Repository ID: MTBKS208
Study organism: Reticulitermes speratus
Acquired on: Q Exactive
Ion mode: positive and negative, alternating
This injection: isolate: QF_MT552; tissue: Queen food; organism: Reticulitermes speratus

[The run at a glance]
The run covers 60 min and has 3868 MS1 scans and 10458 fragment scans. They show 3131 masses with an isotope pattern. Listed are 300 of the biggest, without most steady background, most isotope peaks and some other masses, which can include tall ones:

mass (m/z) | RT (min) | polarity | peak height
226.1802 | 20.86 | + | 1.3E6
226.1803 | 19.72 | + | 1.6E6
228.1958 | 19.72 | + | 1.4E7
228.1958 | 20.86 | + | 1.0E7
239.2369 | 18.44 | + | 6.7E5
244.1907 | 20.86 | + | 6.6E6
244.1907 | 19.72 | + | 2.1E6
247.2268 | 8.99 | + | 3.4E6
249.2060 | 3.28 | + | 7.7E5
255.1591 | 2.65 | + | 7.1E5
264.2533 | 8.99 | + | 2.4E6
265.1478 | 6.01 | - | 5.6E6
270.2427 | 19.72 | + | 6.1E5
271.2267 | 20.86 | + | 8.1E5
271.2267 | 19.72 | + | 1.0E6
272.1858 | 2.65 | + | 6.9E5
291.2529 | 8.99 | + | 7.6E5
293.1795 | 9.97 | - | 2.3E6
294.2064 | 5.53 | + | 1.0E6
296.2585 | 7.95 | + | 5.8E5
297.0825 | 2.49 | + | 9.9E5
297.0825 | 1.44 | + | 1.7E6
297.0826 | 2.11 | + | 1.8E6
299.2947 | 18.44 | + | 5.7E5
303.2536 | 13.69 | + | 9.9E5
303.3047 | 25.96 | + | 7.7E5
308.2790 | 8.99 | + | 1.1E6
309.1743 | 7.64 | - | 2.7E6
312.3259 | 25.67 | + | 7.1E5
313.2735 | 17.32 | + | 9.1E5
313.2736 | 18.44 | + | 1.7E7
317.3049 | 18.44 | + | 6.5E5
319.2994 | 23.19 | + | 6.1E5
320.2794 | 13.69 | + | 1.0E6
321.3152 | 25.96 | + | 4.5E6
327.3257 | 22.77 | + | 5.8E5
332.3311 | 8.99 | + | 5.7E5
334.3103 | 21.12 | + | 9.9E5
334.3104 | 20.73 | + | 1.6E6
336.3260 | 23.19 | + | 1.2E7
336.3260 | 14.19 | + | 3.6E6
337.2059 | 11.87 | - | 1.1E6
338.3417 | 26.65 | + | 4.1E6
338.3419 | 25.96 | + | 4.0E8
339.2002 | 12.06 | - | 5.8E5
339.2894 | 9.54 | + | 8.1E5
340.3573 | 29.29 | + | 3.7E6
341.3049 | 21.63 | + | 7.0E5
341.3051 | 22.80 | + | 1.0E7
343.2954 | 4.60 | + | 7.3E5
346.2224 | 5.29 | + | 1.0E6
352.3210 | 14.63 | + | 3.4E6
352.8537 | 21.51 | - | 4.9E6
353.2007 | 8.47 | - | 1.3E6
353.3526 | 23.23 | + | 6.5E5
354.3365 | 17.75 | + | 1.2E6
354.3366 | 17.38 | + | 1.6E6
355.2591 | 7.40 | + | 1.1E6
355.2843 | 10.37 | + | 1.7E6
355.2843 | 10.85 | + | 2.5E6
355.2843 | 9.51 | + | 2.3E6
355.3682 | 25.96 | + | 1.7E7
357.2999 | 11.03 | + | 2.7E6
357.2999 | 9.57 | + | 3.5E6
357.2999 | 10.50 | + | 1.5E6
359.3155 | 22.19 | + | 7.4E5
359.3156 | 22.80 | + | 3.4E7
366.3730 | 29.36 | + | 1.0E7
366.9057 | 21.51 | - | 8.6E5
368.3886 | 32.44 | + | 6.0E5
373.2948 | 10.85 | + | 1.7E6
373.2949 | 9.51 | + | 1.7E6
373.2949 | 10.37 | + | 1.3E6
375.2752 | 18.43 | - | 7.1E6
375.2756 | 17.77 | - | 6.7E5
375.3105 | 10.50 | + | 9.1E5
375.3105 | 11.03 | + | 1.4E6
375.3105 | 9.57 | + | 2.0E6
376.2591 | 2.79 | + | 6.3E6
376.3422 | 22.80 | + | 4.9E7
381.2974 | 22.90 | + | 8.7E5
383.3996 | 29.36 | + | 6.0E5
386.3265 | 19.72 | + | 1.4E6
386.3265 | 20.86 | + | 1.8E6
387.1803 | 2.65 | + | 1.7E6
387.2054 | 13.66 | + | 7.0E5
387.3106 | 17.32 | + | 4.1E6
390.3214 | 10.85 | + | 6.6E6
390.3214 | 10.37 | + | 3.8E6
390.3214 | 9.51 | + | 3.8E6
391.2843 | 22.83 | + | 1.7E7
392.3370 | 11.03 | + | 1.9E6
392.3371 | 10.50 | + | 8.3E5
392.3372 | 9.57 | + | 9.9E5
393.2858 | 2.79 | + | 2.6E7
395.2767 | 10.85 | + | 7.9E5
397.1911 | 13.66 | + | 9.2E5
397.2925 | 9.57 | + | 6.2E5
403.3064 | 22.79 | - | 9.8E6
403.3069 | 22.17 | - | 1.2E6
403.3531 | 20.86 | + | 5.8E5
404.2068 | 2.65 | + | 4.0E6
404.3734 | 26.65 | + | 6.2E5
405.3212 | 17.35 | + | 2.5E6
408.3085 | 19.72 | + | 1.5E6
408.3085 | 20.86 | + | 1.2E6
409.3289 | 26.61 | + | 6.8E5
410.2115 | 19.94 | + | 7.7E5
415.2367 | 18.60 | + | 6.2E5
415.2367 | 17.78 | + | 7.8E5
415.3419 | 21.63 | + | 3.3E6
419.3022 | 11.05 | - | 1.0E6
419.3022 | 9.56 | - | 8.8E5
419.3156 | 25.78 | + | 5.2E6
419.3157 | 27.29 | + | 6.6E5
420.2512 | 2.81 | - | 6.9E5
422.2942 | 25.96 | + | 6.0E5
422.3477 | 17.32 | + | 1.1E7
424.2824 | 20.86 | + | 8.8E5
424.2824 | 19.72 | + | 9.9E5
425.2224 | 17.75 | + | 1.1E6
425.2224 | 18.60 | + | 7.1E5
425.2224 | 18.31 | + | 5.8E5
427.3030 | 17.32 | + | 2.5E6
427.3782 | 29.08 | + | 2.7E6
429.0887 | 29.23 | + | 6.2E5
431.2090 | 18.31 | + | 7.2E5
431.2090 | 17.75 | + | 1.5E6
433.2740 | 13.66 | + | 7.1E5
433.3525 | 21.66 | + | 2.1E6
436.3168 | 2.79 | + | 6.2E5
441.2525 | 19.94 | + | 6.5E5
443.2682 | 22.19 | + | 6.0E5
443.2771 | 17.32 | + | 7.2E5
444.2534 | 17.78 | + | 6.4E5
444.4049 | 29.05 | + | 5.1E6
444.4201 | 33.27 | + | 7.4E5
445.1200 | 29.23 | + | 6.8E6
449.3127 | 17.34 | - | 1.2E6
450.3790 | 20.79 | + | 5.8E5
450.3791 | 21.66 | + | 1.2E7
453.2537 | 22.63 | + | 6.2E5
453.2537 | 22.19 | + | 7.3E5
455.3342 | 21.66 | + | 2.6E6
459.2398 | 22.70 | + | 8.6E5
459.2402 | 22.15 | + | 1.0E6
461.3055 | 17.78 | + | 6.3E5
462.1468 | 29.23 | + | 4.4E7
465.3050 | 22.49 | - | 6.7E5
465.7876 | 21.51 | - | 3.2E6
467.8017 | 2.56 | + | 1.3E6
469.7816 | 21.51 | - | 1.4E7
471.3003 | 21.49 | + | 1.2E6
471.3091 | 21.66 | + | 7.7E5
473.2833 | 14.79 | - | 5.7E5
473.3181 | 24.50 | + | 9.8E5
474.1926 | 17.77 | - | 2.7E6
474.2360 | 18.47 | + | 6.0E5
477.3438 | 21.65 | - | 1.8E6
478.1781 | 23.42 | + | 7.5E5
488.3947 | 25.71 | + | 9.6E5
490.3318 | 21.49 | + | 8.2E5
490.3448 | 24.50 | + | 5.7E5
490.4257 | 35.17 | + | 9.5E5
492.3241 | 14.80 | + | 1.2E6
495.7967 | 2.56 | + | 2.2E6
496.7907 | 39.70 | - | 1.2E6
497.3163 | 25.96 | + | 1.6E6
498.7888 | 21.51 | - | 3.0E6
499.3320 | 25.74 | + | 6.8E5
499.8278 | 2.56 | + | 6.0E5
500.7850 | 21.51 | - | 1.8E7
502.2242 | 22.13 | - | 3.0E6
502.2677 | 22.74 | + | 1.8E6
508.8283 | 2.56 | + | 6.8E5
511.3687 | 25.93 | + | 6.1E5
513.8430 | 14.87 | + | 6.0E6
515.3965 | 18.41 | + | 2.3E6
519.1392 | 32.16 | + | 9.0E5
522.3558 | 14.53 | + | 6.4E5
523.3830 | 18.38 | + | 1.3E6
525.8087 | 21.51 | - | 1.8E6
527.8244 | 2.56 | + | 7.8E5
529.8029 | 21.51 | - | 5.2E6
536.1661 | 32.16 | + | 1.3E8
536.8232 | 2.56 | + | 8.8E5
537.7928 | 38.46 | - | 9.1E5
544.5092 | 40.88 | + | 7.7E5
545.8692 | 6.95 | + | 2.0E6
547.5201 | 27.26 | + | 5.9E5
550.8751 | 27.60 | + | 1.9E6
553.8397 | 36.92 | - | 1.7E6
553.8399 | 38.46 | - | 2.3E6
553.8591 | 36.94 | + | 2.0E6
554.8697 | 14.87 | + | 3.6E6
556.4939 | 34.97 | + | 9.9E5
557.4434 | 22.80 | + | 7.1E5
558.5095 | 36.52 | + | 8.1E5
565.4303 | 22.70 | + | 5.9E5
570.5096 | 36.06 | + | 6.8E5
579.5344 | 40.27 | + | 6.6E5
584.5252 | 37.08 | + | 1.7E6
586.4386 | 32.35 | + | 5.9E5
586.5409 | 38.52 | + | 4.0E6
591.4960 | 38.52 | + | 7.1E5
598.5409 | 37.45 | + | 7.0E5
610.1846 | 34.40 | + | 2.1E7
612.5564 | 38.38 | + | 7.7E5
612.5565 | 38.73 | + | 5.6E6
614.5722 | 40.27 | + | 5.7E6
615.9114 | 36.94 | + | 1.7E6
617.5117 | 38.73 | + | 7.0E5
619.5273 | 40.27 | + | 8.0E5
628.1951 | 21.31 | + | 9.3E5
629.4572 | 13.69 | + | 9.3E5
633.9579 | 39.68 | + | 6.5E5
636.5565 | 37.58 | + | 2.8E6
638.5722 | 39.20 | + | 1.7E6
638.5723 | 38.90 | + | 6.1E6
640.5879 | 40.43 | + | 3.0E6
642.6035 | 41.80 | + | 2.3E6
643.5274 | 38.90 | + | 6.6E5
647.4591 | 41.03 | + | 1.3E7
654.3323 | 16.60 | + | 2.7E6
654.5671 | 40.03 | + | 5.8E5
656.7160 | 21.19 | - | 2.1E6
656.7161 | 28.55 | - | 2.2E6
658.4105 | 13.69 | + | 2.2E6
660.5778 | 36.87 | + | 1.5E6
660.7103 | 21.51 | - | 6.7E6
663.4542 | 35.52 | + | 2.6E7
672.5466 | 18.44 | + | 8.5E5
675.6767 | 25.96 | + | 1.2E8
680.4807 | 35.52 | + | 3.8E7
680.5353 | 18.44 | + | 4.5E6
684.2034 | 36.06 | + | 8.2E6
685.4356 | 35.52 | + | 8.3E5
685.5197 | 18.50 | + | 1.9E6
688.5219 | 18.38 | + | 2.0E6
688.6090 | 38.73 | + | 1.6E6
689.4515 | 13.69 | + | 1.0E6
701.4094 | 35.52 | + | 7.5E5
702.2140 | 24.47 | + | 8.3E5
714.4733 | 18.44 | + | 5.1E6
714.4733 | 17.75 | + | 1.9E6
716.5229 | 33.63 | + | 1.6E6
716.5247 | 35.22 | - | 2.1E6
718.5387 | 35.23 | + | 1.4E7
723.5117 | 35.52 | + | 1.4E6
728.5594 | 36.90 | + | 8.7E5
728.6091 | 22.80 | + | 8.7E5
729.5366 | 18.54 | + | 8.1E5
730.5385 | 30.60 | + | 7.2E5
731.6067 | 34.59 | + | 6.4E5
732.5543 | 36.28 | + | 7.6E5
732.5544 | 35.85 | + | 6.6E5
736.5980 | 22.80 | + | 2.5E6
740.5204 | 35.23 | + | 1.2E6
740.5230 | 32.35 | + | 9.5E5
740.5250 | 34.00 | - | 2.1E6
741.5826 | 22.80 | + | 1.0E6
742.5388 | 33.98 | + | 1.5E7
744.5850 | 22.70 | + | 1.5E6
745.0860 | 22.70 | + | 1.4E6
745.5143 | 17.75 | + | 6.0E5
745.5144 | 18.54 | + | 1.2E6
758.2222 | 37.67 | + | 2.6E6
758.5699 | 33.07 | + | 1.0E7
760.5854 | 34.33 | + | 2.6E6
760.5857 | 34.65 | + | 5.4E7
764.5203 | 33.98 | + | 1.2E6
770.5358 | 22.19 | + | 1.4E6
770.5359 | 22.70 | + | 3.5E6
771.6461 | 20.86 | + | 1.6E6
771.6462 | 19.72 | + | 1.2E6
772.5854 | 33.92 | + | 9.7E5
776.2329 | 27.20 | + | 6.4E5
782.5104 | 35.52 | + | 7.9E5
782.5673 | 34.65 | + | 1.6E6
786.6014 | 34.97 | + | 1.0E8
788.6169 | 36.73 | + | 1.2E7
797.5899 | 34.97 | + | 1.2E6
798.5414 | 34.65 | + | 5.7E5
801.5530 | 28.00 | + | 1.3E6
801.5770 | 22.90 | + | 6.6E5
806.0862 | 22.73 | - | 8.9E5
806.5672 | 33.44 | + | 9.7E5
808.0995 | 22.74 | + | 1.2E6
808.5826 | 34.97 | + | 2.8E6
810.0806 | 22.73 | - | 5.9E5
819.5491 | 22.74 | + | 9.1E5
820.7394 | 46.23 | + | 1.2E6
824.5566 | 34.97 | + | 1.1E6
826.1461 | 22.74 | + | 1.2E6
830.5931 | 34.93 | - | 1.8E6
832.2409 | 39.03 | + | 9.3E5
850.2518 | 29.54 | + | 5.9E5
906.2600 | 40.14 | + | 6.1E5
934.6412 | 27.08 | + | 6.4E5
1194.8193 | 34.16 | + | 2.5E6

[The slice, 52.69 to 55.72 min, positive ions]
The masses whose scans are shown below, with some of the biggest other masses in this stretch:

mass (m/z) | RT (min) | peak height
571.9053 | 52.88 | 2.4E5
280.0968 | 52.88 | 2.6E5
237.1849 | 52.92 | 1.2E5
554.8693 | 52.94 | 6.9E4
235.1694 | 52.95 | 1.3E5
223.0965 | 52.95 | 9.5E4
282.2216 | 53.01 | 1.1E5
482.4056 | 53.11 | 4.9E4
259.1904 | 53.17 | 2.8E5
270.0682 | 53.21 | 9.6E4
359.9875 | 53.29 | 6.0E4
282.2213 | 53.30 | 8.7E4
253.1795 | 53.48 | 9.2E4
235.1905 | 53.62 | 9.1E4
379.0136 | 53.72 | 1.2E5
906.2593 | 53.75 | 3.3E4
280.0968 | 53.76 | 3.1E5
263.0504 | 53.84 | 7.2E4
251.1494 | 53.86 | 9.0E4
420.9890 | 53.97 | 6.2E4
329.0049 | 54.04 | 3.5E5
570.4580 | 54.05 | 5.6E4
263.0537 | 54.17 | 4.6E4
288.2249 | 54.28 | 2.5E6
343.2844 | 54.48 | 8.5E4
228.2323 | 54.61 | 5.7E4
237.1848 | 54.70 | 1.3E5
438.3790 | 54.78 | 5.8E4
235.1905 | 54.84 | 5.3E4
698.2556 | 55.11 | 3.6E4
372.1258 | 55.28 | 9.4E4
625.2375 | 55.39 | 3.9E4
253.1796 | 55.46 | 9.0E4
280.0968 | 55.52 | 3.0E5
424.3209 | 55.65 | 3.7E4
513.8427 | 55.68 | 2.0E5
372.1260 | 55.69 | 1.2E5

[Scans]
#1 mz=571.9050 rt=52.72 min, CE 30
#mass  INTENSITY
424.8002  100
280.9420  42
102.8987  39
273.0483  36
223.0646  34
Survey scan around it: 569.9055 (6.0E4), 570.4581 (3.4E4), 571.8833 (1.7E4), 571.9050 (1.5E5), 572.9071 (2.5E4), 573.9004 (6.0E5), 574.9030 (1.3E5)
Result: Likely inorganic or metal-containing ion. Confidence 0.65.

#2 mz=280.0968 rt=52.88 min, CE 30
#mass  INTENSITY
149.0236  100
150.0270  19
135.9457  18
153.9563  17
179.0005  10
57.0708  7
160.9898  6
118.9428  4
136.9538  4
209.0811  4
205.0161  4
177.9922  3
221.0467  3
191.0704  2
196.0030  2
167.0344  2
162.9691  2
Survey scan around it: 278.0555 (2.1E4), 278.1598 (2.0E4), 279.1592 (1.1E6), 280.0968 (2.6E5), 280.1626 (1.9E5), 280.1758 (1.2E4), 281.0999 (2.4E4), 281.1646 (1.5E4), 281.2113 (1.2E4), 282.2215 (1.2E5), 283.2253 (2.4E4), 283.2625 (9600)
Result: Ranked ion formulas (unconfirmed): C17H14NO3+ 0.38. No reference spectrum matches.

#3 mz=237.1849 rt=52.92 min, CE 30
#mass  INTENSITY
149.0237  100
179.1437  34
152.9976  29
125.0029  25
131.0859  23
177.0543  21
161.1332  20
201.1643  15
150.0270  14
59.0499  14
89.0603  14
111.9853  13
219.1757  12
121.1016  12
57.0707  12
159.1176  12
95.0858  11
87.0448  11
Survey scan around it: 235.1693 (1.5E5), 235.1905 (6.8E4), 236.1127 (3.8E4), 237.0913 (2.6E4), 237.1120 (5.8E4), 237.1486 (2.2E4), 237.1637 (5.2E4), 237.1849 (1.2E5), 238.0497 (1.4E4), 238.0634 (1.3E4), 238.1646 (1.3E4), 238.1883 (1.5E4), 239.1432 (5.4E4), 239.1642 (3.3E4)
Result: C15H25O2+; most likely C15H24O2 as [M+H]+. No structure assigned. Much of the strong signal is not assigned to this ion. The spectrum may be mixed.

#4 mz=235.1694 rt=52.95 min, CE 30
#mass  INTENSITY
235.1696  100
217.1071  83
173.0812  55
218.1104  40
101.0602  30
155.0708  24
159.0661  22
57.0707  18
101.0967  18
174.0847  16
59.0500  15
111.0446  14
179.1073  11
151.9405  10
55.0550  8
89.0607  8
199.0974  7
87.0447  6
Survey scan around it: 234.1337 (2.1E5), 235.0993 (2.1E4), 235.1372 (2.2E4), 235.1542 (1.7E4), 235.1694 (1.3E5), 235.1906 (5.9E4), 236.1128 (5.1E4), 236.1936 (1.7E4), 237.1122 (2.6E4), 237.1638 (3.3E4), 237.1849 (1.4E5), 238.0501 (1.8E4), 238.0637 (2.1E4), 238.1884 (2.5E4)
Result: Composition C15H23O2+; not identified further. This ion alone may not settle the call. Much of the strong signal is not assigned to this ion.

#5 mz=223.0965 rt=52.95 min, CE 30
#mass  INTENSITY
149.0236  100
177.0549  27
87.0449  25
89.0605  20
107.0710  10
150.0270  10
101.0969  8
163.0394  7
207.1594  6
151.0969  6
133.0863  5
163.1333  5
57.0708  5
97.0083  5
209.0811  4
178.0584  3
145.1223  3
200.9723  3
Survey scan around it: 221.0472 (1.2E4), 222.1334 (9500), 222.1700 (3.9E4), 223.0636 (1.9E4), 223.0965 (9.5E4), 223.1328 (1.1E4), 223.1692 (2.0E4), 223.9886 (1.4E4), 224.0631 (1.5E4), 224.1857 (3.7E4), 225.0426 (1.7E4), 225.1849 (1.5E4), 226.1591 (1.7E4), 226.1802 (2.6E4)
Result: [M+H]+ of C12H14O4, probably Diethyl phthalate, CCOC(=O)c1ccccc1C(=O)OCC. Confidence 0.85.
Chance of each structure for C12H14O4 [M+H]+: Diethyl phthalate, CCOC(=O)c1ccccc1C(=O)OCC, p=0.85 | other, p=0.15
Fragment ions: m/z 177.0549 C10H9O3+ | m/z 163.0394 C9H7O3+ | m/z 149.0236 C8H5O3+ | m/z 107.0710 C4H11O3+ | m/z 89.0605 C4H9O2+ | m/z 87.0449 C4H7O2+ | m/z 57.0708 C4H9+

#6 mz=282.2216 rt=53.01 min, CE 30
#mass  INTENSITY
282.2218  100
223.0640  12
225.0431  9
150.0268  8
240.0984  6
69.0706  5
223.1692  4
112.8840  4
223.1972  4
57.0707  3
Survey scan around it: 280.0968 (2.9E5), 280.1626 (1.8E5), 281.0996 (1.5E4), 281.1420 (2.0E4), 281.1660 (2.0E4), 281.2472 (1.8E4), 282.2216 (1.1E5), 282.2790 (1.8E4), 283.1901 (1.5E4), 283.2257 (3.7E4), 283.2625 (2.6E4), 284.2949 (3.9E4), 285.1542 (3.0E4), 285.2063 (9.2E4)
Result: Likely siloxane background ion. This scan alone may not settle the call. Confidence 0.93.

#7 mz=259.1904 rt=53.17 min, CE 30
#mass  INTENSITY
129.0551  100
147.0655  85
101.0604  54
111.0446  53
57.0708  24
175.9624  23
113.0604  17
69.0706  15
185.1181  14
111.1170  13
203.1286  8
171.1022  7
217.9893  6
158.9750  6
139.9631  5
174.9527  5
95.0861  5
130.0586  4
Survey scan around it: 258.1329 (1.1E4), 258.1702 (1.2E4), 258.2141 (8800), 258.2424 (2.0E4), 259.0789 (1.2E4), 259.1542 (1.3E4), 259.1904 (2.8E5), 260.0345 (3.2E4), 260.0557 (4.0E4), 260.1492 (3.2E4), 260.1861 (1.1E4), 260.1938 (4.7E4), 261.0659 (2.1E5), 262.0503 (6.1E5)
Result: C14H27O4+; most likely C14H26O4 as [M+H]+. No structure assigned. Confidence 0.94.
Fragment ions: m/z 203.1286 C10H19O4+ | m/z 185.1181 C10H17O3+ | m/z 171.1022 C9H15O3+ | m/z 147.0655 C6H11O4+ | m/z 129.0551 C6H9O3+ | m/z 113.0604 C6H9O2+ | m/z 111.1170 C8H15+ | m/z 111.0446 C6H7O2+ | m/z 101.0604 C5H9O2+ | m/z 95.0861 C7H11+ | m/z 69.0706 C5H9+ | m/z 57.0708 C4H9+

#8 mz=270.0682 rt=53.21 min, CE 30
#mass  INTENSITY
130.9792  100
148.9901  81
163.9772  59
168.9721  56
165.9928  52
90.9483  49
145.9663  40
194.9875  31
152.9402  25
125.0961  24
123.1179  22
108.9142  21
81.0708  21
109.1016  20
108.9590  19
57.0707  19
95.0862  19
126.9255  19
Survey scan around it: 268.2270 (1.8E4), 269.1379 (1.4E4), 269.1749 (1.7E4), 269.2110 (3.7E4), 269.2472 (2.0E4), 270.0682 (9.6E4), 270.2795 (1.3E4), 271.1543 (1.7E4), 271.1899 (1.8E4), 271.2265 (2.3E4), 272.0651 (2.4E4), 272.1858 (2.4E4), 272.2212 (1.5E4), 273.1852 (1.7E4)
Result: Formula: undetermined. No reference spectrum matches.

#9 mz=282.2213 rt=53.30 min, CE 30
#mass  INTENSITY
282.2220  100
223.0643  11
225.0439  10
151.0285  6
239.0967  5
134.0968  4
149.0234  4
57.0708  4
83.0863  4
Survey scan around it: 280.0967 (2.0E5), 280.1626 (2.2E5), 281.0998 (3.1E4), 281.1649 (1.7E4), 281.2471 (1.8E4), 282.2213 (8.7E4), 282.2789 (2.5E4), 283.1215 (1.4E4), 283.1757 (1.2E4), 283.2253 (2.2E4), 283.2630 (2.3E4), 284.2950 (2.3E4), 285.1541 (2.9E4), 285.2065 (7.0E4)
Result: Likely siloxane background ion. Confidence 0.95.

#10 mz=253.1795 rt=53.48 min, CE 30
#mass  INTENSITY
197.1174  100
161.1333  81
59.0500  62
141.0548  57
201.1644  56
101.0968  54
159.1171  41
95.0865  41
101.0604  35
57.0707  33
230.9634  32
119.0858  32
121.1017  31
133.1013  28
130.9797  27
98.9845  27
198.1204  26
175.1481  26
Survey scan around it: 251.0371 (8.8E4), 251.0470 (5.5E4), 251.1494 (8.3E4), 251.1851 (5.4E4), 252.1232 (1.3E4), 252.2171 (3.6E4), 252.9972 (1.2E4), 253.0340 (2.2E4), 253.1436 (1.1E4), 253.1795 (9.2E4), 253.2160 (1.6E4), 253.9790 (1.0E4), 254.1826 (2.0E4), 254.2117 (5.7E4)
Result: C15H25O3+; most likely C15H24O3 as [M+H]+. No structure assigned. Confidence 0.89.
Fragment ions: m/z 197.1174 C11H17O3+ | m/z 175.1481 C13H19+ | m/z 161.1333 C12H17+ | m/z 159.1171 C12H15+ | m/z 141.0548 C7H9O3+ | m/z 133.1013 C10H13+ | m/z 121.1017 C9H13+ | m/z 119.0858 C9H11+ | m/z 101.0968 C6H13O+ | m/z 101.0604 C5H9O2+ | m/z 95.0865 C7H11+ | m/z 59.0500 C3H7O+ | m/z 57.0707 C4H9+

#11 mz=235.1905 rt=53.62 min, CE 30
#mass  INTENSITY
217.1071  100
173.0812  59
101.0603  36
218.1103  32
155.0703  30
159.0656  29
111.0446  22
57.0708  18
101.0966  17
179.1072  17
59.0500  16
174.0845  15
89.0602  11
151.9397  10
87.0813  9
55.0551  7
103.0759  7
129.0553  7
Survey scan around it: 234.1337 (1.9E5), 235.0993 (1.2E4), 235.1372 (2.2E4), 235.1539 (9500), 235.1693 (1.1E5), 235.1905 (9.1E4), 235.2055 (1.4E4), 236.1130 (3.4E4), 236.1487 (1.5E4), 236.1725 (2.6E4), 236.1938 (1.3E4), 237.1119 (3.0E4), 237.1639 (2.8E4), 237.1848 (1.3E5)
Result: Formula: undetermined. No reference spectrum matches. The spectrum may be mixed.

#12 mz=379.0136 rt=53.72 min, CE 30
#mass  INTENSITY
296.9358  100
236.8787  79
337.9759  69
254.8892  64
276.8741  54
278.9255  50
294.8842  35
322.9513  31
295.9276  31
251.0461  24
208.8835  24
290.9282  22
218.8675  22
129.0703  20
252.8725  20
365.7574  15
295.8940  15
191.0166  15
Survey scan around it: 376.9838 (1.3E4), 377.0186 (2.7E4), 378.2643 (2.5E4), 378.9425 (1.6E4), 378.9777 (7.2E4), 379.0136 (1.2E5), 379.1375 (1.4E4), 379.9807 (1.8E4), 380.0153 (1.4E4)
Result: Likely inorganic or metal-containing ion. Confidence 0.80. The spectrum may be mixed.

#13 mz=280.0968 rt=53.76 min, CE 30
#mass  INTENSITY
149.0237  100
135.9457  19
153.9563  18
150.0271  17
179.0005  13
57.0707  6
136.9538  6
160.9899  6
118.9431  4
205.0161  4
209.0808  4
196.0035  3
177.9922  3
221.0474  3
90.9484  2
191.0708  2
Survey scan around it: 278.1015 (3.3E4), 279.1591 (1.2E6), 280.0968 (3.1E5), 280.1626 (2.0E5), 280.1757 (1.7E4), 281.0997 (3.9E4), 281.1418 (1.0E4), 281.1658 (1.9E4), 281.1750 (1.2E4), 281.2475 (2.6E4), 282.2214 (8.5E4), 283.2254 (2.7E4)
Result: Ranked ion formulas (unconfirmed): C17H14NO3+ 0.27. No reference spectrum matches.

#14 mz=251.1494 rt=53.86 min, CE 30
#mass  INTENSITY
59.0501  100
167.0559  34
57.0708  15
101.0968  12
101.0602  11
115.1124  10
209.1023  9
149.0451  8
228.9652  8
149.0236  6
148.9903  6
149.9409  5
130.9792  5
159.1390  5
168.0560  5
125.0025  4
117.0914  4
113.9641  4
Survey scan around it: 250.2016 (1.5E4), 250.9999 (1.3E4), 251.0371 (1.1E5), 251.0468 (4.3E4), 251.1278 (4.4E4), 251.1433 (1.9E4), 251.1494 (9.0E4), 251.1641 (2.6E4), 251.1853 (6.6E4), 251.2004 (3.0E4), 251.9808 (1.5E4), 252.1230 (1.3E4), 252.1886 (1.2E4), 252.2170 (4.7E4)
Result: Formula: undetermined. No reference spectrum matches. The spectrum may be mixed.

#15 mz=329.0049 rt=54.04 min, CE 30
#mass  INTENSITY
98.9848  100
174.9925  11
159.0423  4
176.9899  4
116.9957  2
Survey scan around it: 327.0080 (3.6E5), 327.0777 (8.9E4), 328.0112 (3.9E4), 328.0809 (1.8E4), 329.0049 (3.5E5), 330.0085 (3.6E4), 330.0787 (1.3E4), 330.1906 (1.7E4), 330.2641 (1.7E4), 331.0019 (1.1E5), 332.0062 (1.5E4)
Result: Ranked ion formulas (unconfirmed): C7H11ClN4O7P+ 0.10. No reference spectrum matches.

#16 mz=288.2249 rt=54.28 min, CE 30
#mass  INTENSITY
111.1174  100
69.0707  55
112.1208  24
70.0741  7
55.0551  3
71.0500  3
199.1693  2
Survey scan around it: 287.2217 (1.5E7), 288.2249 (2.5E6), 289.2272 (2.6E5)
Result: [M+H]+ of C16H30O4, probably 2,2,4-Trimethyl-1,3-pentadienol diisobutyrate, CC(C)C(=O)OCC(C)(C)C(OC(=O)C(C)C)C(C)C. The selected precursor is its M+1 isotope peak. Confidence 0.87.

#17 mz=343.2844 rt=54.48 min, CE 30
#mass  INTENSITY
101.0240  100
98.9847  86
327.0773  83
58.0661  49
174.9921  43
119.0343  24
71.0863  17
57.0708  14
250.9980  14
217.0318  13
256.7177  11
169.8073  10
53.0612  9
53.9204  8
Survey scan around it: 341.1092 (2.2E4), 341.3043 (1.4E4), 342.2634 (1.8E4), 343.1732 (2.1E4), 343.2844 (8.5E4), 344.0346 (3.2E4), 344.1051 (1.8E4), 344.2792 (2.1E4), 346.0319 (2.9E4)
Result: Formula: undetermined. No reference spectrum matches.

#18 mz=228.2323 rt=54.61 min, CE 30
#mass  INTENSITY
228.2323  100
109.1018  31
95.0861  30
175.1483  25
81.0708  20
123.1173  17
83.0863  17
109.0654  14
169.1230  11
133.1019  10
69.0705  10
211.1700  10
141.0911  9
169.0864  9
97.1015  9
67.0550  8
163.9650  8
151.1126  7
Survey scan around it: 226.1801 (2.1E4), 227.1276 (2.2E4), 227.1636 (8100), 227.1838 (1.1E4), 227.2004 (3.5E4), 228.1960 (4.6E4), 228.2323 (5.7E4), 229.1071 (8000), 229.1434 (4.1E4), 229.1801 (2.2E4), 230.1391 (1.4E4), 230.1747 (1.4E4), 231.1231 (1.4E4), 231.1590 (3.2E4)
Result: Tentative composition C14H30NO+.

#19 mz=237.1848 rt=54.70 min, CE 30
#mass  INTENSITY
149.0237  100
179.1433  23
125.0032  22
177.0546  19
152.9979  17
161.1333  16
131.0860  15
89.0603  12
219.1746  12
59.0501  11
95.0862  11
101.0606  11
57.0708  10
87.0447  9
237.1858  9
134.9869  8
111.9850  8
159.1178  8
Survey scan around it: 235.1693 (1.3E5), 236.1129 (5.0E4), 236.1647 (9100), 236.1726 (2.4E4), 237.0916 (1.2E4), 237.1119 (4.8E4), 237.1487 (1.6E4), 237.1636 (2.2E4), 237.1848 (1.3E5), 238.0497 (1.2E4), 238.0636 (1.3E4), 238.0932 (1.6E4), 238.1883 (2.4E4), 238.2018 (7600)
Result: C15H25O2+; most likely C15H24O2 as [M+H]+. No structure assigned. Much of the strong signal is not assigned to this ion.

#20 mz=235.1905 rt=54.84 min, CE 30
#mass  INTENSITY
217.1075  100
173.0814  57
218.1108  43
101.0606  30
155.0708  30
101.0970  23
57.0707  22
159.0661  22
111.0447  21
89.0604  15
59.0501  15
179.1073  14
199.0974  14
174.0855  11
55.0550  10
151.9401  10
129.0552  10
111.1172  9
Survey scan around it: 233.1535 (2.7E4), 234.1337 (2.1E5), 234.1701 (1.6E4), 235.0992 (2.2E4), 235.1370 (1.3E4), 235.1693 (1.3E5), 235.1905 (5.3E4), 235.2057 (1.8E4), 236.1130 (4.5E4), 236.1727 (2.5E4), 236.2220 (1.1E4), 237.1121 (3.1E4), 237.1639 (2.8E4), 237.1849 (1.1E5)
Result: Formula: undetermined. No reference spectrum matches. The spectrum may be mixed.

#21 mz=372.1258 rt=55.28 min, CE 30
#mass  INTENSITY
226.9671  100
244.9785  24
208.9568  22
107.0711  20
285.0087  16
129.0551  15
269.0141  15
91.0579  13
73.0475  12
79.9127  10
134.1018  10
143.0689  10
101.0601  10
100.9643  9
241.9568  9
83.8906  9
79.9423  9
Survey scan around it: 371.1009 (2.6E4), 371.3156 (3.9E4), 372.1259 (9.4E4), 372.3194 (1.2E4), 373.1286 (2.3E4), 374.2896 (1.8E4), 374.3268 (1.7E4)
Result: Formula: undetermined. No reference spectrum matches.

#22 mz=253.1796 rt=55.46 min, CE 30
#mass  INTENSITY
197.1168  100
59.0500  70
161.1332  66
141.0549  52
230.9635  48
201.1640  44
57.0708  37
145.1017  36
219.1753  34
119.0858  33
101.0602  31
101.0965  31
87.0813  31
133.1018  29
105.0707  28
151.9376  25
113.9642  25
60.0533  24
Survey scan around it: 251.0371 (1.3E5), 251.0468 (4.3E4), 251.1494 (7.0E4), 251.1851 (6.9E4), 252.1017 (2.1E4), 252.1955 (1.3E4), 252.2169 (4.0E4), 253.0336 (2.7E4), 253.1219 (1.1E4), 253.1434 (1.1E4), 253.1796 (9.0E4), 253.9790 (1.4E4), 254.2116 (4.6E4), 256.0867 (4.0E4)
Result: C15H25O3+; most likely C15H24O3 as [M+H]+. No structure assigned. Confidence 0.88.
Fragment ions: m/z 197.1168 C11H17O3+ | m/z 161.1332 C12H17+ | m/z 141.0549 C7H9O3+ | m/z 133.1018 C10H13+ | m/z 119.0858 C9H11+ | m/z 105.0707 C8H9+ | m/z 101.0965 C6H13O+ | m/z 101.0602 C5H9O2+ | m/z 87.0813 C5H11O+ | m/z 59.0500 C3H7O+ | m/z 57.0708 C4H9+

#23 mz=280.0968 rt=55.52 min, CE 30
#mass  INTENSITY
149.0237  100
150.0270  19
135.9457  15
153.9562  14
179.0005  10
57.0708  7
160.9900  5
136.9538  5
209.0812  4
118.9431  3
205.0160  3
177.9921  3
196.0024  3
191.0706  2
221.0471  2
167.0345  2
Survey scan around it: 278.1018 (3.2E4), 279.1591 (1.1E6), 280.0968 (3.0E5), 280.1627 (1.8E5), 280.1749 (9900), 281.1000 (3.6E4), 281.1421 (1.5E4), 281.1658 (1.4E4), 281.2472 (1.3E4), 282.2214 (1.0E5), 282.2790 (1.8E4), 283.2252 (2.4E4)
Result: Ranked ion formulas (unconfirmed): C17H14NO3+ 0.48. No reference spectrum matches.

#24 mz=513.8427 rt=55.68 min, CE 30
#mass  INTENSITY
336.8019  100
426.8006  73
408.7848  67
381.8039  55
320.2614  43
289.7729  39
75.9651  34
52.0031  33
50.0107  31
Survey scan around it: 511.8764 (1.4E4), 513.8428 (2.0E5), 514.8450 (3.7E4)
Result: Likely inorganic or metal-containing ion. Confidence 0.65.

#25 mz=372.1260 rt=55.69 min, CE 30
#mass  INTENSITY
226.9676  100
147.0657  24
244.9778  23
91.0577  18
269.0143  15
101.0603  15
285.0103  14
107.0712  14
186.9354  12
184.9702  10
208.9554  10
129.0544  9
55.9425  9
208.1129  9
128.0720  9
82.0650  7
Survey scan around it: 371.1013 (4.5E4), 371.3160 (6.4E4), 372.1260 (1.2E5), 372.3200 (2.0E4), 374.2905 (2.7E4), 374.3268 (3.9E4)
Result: Ranked ion formulas (unconfirmed): C14H23NNaO9+ 0.28. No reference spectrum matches.

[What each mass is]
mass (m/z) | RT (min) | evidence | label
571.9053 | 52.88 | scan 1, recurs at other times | probably an inorganic or metal-containing ion (perhaps background, or a peak's tail)
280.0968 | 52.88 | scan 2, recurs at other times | unknown (perhaps background, or a peak's tail)
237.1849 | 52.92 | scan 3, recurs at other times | probably C15H24O2 [M+H]+ (the spectrum may be mixed) (perhaps background, or a peak's tail)
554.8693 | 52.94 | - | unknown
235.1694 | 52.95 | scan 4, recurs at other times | probably C15H23O2+ (the spectrum may be mixed) (perhaps background, or a peak's tail)
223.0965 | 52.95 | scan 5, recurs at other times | likely Diethyl phthalate, C12H14O4 [M+H]+, usually a lab contaminant (perhaps background, or a peak's tail)
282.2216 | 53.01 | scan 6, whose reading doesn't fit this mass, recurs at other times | unknown (perhaps background, or a peak's tail)
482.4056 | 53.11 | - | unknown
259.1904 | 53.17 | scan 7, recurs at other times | probably C14H26O4 [M+H]+ (perhaps background, or a peak's tail)
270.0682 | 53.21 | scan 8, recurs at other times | unknown (perhaps background, or a peak's tail)
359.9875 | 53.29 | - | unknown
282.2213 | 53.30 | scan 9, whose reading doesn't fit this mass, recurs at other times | unknown (perhaps background, or a peak's tail)
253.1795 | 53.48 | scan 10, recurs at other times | probably C15H24O3 [M+H]+ (perhaps background, or a peak's tail)
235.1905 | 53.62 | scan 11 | unknown
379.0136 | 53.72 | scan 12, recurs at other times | probably an inorganic or metal-containing ion (perhaps background, or a peak's tail)
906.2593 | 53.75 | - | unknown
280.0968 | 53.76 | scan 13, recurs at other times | unknown (perhaps background, or a peak's tail)
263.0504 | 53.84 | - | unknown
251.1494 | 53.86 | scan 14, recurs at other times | unknown (perhaps background, or a peak's tail)
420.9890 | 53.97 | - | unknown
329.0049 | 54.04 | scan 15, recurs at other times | unknown (perhaps background, or a peak's tail)
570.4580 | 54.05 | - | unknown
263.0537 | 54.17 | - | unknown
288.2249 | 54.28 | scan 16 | perhaps an isotope peak of C16H31O4+
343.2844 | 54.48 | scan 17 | unknown
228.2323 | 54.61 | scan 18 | tentatively C14H30NO+
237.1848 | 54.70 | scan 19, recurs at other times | probably C15H24O2 [M+H]+ (the spectrum may be mixed) (perhaps background, or a peak's tail)
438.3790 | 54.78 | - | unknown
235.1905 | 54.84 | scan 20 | unknown
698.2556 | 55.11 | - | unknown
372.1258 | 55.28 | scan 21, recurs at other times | unknown (perhaps background, or a peak's tail)
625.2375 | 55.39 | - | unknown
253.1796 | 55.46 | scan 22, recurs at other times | probably C15H24O3 [M+H]+ (perhaps background, or a peak's tail)
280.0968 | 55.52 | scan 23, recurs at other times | unknown (perhaps background, or a peak's tail)
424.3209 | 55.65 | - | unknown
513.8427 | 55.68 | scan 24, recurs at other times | probably an inorganic or metal-containing ion (perhaps background, or a peak's tail)
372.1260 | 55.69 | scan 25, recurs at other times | unknown (perhaps background, or a peak's tail)